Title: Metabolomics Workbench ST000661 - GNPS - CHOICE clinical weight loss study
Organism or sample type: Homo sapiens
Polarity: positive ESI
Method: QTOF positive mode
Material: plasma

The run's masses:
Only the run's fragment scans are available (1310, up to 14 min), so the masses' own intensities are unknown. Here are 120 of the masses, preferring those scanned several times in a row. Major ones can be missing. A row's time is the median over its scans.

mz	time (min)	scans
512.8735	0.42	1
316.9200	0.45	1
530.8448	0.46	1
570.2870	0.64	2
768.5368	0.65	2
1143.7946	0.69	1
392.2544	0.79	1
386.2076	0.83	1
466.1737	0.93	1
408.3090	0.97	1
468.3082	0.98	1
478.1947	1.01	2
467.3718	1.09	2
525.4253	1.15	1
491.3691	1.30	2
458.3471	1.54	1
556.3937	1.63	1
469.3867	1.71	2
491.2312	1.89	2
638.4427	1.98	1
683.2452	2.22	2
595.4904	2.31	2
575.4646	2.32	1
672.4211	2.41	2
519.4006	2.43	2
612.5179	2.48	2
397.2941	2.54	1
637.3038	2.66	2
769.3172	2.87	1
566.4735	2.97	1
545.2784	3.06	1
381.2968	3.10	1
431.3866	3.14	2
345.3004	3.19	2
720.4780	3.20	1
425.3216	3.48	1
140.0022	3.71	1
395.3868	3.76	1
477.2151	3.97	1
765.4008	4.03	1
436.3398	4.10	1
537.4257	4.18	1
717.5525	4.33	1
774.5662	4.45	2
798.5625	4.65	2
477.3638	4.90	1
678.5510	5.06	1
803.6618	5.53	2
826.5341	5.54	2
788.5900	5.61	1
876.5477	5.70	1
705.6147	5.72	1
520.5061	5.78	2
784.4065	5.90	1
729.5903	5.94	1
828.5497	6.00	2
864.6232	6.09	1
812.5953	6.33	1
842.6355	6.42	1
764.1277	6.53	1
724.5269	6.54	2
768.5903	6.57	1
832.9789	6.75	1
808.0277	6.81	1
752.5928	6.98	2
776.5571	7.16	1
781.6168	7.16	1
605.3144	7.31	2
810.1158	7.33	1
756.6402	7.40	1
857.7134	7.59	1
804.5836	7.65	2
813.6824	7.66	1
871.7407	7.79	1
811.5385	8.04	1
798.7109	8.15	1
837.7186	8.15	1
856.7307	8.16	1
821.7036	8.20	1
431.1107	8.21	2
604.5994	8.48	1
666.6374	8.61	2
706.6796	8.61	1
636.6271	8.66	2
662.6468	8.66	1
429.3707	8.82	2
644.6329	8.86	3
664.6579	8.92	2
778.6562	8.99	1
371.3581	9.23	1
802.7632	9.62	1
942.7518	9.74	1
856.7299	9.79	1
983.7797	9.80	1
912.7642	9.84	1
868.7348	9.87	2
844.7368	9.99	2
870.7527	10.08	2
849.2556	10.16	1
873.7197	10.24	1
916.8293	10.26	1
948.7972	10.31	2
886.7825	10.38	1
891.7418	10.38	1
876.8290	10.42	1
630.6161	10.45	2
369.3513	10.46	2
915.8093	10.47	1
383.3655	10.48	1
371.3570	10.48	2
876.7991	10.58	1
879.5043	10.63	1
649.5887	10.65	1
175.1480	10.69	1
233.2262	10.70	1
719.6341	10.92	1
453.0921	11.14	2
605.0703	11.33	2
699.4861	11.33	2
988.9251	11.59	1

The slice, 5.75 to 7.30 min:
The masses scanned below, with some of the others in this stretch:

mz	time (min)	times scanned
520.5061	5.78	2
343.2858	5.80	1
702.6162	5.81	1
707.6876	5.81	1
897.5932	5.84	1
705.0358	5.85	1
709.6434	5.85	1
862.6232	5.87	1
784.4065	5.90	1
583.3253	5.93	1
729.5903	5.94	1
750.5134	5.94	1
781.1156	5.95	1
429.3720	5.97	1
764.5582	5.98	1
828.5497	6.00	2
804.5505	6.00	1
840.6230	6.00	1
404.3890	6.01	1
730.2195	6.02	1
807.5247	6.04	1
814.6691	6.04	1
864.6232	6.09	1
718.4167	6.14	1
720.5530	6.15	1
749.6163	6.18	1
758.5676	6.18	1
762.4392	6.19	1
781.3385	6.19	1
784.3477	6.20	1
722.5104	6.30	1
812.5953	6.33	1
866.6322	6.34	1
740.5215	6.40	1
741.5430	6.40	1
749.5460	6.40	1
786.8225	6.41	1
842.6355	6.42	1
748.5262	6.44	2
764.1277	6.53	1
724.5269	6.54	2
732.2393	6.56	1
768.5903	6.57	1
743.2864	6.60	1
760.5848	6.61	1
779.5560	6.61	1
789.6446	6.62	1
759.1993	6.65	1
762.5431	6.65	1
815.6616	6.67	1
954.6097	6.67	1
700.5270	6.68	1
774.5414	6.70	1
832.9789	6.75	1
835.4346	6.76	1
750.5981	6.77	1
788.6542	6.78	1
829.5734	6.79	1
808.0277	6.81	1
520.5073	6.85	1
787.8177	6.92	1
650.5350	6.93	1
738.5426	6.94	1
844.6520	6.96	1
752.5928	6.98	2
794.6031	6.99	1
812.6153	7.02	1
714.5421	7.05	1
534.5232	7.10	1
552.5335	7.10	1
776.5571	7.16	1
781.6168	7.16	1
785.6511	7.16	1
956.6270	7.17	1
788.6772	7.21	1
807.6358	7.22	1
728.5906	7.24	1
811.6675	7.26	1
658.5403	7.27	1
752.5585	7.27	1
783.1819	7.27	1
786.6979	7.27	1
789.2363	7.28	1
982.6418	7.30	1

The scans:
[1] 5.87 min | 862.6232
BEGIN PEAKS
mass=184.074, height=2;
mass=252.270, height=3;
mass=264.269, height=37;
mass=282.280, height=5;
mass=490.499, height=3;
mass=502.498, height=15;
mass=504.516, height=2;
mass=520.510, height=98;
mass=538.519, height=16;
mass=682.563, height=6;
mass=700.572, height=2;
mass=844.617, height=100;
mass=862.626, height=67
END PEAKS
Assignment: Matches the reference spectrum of Hex2Cer 18:1;O2/16:0: C46H87NO13, ion [M+H]+.
Assigned peaks:
252.270 C17H34N+
264.269 C18H34N+
282.280 C18H36NO+
490.499 C33H64NO+
502.498 C34H64NO+
520.510 C34H66NO2+
538.519 C34H68NO3+
682.563 C40H76NO7+
700.572 C40H78NO8+
844.617 C46H86NO12+
862.626 C46H88NO13+ (precursor)

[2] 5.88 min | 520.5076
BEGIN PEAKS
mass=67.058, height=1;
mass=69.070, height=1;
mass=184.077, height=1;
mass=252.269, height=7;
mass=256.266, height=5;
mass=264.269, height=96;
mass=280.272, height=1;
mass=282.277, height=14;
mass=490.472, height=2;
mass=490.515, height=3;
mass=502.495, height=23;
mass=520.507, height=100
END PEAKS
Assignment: Ion formula C34H66NO2+; adduct and structure open.
Assigned peaks:
252.269 C17H34N+
264.269 C18H34N+
520.507 C34H66NO2+ (precursor)

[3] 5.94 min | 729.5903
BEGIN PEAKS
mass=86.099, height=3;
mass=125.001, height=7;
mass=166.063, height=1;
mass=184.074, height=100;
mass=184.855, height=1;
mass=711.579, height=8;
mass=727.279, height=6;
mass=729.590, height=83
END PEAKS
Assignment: [M+H]+ of SM 36:2;O2, C41H81N2O6P (rule-based lipid annotation).
Assigned peaks:
125.001 C2H6O4P+
184.074 C5H15NO4P+
711.579 C41H80N2O5P+
729.590 C41H82N2O6P+ (precursor)

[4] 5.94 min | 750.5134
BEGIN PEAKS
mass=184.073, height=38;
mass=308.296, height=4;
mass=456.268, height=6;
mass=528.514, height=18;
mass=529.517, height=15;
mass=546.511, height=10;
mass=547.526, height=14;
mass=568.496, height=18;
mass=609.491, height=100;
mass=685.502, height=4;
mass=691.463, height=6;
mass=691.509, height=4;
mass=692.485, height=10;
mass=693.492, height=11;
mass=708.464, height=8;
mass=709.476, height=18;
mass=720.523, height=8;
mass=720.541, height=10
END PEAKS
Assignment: Ion formula probably C41H78KNO6P+. Another ion of the same compound would help confirm this.

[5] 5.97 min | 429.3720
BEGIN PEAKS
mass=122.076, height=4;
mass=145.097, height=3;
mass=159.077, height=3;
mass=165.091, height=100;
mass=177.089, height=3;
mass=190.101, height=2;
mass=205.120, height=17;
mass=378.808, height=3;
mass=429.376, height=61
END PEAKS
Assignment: Likely formula C29H48O2 ([M+H]+, ion C29H49O2+). A better scan would help confirm this.
Possible structures for C29H48O2 [M+H]+ (probability):
Cc1c(C)c2c(c(C)c1O)CCC(C)(C=CCC(C)CCCC(C)CCCC(C)C)O2 0.23
C=C(C)C(CCC(C)CCCC(C)C)CCC1(C)CCc2c(C)c(O)c(C)c(C)c2O1 0.03
none of these 0.74
Assigned peaks:
165.091 C10H13O2+
429.376 C29H49O2+ (precursor)

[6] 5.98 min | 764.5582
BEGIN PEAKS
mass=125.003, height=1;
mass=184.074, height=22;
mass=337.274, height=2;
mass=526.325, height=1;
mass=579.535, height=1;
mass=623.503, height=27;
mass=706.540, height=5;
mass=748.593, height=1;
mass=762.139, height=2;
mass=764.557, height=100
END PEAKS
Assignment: Lipid: PC O-36:6 (C44H78NO7P, [M+H]+).
Assigned peaks:
184.074 C5H15NO4P+
337.274 C21H37O3+
764.557 C44H79NO7P+ (precursor)

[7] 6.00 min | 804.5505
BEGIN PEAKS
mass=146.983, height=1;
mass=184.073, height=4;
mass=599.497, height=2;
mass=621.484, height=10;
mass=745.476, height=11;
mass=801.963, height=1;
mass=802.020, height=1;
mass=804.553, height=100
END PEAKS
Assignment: Likely formula C44H80NO8P ([M+Na]+, ion C44H80NNaO8P+). Class: Glycerophospholipids.
Assigned peaks:
146.983 C2H5NaO4P+
745.476 C41H71NaO8P+
804.553 C44H80NNaO8P+ (precursor)

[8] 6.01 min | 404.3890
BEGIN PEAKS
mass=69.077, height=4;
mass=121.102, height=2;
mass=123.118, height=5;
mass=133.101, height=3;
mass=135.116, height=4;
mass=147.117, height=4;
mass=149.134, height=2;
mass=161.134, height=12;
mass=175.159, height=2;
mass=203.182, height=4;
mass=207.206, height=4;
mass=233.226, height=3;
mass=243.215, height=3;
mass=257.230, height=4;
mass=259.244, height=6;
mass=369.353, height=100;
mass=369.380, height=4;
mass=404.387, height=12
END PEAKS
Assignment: Ion formula C27H50NO+; adduct and structure open. A better scan would help confirm this.
Assigned peaks:
123.118 C9H15+
369.353 C27H45+
404.387 C27H50NO+ (precursor)

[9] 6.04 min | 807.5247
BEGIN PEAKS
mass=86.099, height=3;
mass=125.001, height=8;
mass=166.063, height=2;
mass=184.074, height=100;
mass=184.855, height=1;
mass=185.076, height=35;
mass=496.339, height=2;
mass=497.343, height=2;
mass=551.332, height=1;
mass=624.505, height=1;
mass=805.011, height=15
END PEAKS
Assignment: Ion formula probably C44H76N2O9P+. Another ion of the same compound would help confirm this.
Assigned peaks:
125.001 C2H6O4P+
184.074 C5H15NO4P+

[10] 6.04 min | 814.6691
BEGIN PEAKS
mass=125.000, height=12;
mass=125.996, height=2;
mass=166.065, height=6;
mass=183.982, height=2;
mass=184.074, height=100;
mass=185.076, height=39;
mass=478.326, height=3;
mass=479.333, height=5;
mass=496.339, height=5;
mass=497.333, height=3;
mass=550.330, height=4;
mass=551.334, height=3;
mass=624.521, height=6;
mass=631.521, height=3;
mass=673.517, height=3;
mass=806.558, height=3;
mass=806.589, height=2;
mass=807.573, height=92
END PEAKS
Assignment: The ion is best explained as C47H93NO7P+.
Assigned peaks:
125.000 C2H6O4P+
166.065 C12H8N+
184.074 C5H15NO4P+
496.339 C24H51NO7P+

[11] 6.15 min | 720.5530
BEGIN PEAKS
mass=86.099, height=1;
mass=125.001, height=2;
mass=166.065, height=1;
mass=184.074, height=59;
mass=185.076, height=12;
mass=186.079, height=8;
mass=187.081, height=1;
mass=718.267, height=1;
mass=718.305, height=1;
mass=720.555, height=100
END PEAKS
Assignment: Lipid: PC 31:0 (C39H78NO8P, [M+H]+). Sum composition; the individual chains are not resolved.
Assigned peaks:
184.074 C5H15NO4P+
720.555 C39H79NO8P+ (precursor)

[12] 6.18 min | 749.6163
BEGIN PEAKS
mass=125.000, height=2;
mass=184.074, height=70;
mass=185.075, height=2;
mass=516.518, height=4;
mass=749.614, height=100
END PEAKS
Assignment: Probably SM 36:0;O3, C41H85N2O7P, as [M+H]+.
Assigned peaks:
184.074 C5H15NO4P+
749.614 C41H86N2O7P+ (precursor)

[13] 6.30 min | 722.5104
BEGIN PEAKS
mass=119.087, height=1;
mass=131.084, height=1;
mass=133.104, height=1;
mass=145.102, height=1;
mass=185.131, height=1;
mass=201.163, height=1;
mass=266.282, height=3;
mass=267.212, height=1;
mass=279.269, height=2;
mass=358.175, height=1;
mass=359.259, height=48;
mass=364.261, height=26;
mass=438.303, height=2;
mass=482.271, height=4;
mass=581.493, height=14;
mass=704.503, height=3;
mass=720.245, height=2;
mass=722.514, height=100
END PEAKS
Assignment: Likely formula C41H72NO7P ([M+H]+, ion C41H73NO7P+).
Assigned peaks:
359.259 C23H35O3+
364.261 C18H39NO4P+
581.493 C39H65O3+
704.503 C41H71NO6P+
722.514 C41H73NO7P+ (precursor)

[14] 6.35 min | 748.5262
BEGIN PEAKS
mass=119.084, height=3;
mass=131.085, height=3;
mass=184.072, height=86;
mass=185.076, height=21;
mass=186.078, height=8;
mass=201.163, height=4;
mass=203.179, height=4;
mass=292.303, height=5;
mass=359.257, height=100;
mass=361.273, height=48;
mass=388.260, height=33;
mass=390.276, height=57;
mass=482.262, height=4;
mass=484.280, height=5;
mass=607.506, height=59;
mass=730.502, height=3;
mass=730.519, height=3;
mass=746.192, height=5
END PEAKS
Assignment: Ion formula C43H75NO7P+; adduct and structure open. A better scan would help confirm this.

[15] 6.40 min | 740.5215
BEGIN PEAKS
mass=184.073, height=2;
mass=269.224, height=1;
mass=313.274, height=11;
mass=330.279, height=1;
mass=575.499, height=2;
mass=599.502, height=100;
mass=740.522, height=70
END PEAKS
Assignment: phosphatidylethanolamine; PE 36:4; C41H74NO8P; [M+H]+.
Assigned peaks:
313.274 C19H37O3+
599.502 C39H67O4+
740.522 C41H75NO8P+ (precursor)

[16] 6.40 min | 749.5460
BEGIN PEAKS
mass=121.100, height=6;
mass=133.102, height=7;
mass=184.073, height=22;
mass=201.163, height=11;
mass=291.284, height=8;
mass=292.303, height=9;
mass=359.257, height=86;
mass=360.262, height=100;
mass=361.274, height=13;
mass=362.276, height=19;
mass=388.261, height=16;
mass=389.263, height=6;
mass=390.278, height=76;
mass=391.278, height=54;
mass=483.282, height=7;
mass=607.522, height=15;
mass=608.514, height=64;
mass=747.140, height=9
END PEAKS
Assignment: Ion formula probably C44H78O7P+. Another ion of the same compound would help confirm this.
Assigned peaks:
133.102 C10H13+
361.274 C23H37O3+
388.261 C24H36O4+•
390.278 C24H38O4+•
607.522 C38H72O3P+

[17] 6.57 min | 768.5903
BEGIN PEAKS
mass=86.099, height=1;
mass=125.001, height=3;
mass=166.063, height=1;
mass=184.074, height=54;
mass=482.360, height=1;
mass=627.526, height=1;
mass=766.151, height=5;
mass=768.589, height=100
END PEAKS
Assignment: Lipid: PC O-36:4 (C44H82NO7P, [M+H]+).
Assigned peaks:
125.001 C2H6O4P+
184.074 C5H15NO4P+
768.589 C44H83NO7P+ (precursor)

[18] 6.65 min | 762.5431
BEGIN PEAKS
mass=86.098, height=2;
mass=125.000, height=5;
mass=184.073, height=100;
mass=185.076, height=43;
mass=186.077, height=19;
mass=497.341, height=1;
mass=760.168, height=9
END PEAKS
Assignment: Lipid: PC O-36:7 (C44H76NO7P, [M+H]+). Sum composition; the individual chains are not resolved.
Assigned peaks:
125.000 C2H6O4P+
184.073 C5H15NO4P+

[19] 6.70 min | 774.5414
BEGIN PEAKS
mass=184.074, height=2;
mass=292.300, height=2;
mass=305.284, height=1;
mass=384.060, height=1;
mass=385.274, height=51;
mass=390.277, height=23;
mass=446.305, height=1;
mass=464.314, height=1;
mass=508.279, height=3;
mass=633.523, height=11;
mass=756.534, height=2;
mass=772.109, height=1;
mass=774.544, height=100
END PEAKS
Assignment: Likely formula C45H76NO7P ([M+H]+, ion C45H77NO7P+). Class: Glycerophospholipids.
Assigned peaks:
390.277 C20H41NO4P+
774.544 C45H77NO7P+ (precursor)

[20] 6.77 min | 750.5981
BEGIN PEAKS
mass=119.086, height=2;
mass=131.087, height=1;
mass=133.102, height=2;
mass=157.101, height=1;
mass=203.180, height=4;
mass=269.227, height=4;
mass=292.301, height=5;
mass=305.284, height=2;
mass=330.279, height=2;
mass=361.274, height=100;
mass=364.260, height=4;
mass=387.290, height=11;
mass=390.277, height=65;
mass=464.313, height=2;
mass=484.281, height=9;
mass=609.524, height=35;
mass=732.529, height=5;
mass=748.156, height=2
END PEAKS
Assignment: Tentatively the lipid PE O-36:0;O (C41H84NO8P, [M+H]+).
Assigned peaks:
203.180 C15H23+
292.301 C20H38N+
361.274 C23H37O3+
387.290 C25H39O3+
390.277 C20H41NO4P+
609.524 C34H74O6P+

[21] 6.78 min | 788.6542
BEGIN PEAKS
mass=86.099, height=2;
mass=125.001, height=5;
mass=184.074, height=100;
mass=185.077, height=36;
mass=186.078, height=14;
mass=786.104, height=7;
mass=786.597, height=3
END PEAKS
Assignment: [M+H]+ of PC O-37:1, C45H90NO7P (rule-based lipid annotation).
Assigned peaks:
125.001 C2H6O4P+
184.074 C5H15NO4P+

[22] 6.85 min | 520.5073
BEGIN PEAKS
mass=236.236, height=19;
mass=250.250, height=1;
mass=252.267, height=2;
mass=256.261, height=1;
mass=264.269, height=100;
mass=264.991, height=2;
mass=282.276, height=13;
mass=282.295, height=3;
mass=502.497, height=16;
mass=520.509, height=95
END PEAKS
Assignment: Lipid: Cer 18:1;O2/16:0 (C34H67NO3, [M+H-H2O]+). Double-bond positions are not determined.
Assigned peaks:
264.269 C18H34N+
502.497 C34H64NO+
520.509 C34H66NO2+ (precursor)

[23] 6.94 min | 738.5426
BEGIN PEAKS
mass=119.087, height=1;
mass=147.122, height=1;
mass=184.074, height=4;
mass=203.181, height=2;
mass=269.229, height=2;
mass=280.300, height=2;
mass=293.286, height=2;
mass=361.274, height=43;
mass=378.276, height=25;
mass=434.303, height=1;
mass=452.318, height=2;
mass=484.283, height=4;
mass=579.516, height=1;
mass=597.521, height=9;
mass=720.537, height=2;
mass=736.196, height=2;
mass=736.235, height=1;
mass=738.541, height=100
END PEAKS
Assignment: Ion formula C42H77NO7P+; adduct and structure open. Class: Glycerophospholipids.
Assigned peaks:
184.074 C5H15NO4P+
203.181 C15H23+
280.300 C19H38N+
293.286 C20H37O+
361.274 C23H37O3+
378.276 C19H41NO4P+
484.283 C25H43NO6P+
720.537 C42H75NO6P+
738.541 C42H77NO7P+ (precursor)

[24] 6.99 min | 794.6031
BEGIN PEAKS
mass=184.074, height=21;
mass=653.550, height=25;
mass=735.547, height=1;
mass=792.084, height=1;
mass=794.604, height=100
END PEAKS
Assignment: Likely formula C46H84NO7P ([M+H]+, ion C46H85NO7P+).
Assigned peaks:
184.074 C5H15NO4P+
794.604 C46H85NO7P+ (precursor)

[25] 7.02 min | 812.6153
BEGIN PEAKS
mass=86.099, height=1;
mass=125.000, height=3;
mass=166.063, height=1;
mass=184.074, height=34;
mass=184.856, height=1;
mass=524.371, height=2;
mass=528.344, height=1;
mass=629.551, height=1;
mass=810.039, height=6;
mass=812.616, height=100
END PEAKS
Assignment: Level 3: PC 38:3 | C46H86NO8P | [M+H]+.
Assigned peaks:
125.000 C2H6O4P+
184.074 C5H15NO4P+
524.371 C26H55NO7P+
812.616 C46H87NO8P+ (precursor)

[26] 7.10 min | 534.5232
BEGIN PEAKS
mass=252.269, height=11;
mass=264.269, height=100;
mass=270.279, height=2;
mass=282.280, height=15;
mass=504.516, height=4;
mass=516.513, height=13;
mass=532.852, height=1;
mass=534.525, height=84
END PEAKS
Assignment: Ion formula C35H68NO2+; adduct and structure open.
Assigned peaks:
252.269 C17H34N+
264.269 C18H34N+
282.280 C18H36NO+
516.513 C35H66NO+
534.525 C35H68NO2+ (precursor)

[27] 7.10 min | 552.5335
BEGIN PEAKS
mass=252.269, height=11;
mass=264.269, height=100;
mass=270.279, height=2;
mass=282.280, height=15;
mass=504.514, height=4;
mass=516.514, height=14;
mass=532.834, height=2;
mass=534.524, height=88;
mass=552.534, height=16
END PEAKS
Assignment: [M+H]+ of Cer 18:1;O2/17:0, C35H69NO3 (rule-based lipid annotation).
Assigned peaks:
252.269 C17H34N+
264.269 C18H34N+
282.280 C18H36NO+
504.514 C34H66NO+
516.514 C35H66NO+
534.524 C35H68NO2+
552.534 C35H70NO3+ (precursor)

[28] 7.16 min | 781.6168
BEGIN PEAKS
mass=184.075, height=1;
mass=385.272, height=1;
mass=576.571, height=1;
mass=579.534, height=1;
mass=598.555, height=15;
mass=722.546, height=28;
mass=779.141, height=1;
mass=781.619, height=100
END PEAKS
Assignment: Likely formula C43H87N2O6P ([M+Na]+, ion C43H87N2NaO6P+).
Assigned peaks:
722.546 C40H78NNaO6P+
781.619 C43H87N2NaO6P+ (precursor)

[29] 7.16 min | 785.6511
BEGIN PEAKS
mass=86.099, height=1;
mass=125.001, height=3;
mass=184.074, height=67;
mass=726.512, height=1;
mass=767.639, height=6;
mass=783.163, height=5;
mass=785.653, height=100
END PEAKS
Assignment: [M+H]+ of SM 40:2;O2, C45H89N2O6P (rule-based lipid annotation).
Assigned peaks:
125.001 C2H6O4P+
184.074 C5H15NO4P+
785.653 C45H90N2O6P+ (precursor)

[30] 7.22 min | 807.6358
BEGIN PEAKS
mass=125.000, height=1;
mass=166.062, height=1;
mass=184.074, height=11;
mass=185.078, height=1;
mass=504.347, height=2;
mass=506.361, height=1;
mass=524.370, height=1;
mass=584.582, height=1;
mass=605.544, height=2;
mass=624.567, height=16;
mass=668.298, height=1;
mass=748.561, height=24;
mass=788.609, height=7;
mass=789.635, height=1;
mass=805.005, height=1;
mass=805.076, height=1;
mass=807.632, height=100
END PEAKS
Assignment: Appears at about the same time as scan 29, and the two masses fit one molecule, C45H89N2O6P, as [M+H]+ there and [M+Na]+ here. [M+Na]+ of SM 40:2;O2, C45H89N2O6P.
Assigned peaks:
504.347 C26H51NO6P+
748.561 C42H80NNaO6P+
807.632 C45H89N2NaO6P+ (precursor)

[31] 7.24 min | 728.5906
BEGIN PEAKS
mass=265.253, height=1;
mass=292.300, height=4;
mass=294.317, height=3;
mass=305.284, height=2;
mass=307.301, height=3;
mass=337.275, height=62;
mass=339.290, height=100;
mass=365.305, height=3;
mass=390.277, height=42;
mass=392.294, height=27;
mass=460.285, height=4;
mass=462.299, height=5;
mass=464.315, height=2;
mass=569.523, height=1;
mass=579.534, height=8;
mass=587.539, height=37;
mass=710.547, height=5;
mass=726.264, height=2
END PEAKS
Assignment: Candidate ion formulas, none certain: C42H83NO6P+ 0.29. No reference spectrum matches.

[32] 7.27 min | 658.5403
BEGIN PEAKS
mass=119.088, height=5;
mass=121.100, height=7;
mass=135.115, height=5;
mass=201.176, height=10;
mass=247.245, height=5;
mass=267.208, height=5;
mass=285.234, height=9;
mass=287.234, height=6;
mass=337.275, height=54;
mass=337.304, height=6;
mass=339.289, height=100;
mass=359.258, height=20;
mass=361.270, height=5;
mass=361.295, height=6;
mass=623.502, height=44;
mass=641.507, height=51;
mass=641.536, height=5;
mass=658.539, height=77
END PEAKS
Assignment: Level 3: DG 38:6 | C41H68O5 | [M+NH4]+.
Assigned peaks:
337.275 C21H37O3+
339.289 C21H39O3+
359.258 C23H35O3+
361.295 C20H41O5+
623.502 C41H67O4+
658.539 C41H72NO5+ (precursor)

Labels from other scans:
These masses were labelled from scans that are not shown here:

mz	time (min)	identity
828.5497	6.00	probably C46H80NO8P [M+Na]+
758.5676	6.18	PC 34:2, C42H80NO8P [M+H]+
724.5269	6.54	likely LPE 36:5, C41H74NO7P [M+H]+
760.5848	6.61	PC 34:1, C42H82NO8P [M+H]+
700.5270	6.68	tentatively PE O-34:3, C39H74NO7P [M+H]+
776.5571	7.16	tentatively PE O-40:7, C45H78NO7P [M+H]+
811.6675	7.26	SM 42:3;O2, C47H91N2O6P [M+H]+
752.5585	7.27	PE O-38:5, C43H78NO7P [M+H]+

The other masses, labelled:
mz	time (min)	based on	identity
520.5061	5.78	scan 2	C34H66NO2+
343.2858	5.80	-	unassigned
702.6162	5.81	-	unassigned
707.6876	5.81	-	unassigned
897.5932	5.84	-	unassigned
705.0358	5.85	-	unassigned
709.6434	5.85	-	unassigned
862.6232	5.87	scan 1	putatively Hex2Cer 18:1;O2/16:0, C46H87NO13 [M+H]+
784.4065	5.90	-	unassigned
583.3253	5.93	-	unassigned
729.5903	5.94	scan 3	SM 36:2;O2, C41H81N2O6P [M+H]+
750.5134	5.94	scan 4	tentatively C41H78KNO6P+
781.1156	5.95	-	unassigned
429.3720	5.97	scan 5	probably C29H48O2 [M+H]+
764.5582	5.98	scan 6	PC O-36:6, C44H78NO7P [M+H]+
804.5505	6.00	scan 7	probably C44H80NO8P [M+Na]+
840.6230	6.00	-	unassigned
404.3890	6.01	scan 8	probably C27H50NO+
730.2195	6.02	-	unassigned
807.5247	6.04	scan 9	tentatively C44H76N2O9P+
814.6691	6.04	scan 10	C47H93NO7P+
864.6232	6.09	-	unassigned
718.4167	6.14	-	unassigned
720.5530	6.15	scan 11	PC 31:0, C39H78NO8P [M+H]+
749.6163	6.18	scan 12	likely SM 36:0;O3, C41H85N2O7P [M+H]+
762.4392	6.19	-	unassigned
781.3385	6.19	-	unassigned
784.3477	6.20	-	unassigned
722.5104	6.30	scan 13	probably C41H72NO7P [M+H]+
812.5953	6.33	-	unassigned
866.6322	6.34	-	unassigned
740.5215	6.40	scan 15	PE 36:4, C41H74NO8P [M+H]+
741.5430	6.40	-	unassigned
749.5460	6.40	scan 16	tentatively C44H78O7P+
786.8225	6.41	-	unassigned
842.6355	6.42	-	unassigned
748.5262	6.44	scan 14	probably C43H75NO7P+
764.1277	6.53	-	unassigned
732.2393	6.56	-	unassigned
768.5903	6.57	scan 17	PC O-36:4, C44H82NO7P [M+H]+
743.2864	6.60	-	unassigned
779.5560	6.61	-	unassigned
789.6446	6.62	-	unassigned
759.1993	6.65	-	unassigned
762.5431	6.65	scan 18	PC O-36:7, C44H76NO7P [M+H]+
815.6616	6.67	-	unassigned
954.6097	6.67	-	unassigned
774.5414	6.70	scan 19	probably C45H76NO7P [M+H]+
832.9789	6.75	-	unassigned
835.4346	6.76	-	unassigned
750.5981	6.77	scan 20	tentatively PE O-36:0;O, C41H84NO8P [M+H]+
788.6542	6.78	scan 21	PC O-37:1, C45H90NO7P [M+H]+
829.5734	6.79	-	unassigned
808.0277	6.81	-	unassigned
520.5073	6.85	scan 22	Cer 18:1;O2/16:0, C34H67NO3 [M+H-H2O]+
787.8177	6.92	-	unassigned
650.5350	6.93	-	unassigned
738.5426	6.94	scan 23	C42H77NO7P+
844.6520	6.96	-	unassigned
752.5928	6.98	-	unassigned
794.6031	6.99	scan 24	probably C46H84NO7P [M+H]+
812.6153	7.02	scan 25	PC 38:3, C46H86NO8P [M+H]+
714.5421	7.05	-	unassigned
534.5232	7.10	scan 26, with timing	probably [M+H-H2O]+ of the molecule that gives 552.5335 (Cer 18:1;O2/17:0)
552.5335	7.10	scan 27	Cer 18:1;O2/17:0, C35H69NO3 [M+H]+
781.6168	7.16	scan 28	probably C43H87N2O6P [M+Na]+
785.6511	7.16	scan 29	SM 40:2;O2, C45H89N2O6P [M+H]+
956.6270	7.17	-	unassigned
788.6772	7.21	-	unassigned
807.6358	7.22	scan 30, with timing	probably [M+Na]+ of the molecule that gives 785.6511 (SM 40:2;O2)
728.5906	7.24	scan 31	unassigned
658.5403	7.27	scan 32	DG 38:6, C41H68O5 [M+NH4]+
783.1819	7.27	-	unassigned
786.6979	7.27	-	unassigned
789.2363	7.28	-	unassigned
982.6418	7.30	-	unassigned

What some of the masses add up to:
- At 7.10 min, 2 masses probably come from one molecule, Cer 18:1;O2/17:0 (C35H69NO3): 552.5335 [M+H]+ and 534.5232 [M+H-H2O]+.
- At 7.16 min, 2 masses probably come from one molecule, SM 40:2;O2 (C45H89N2O6P): 785.6511 [M+H]+ and 807.6358 [M+Na]+.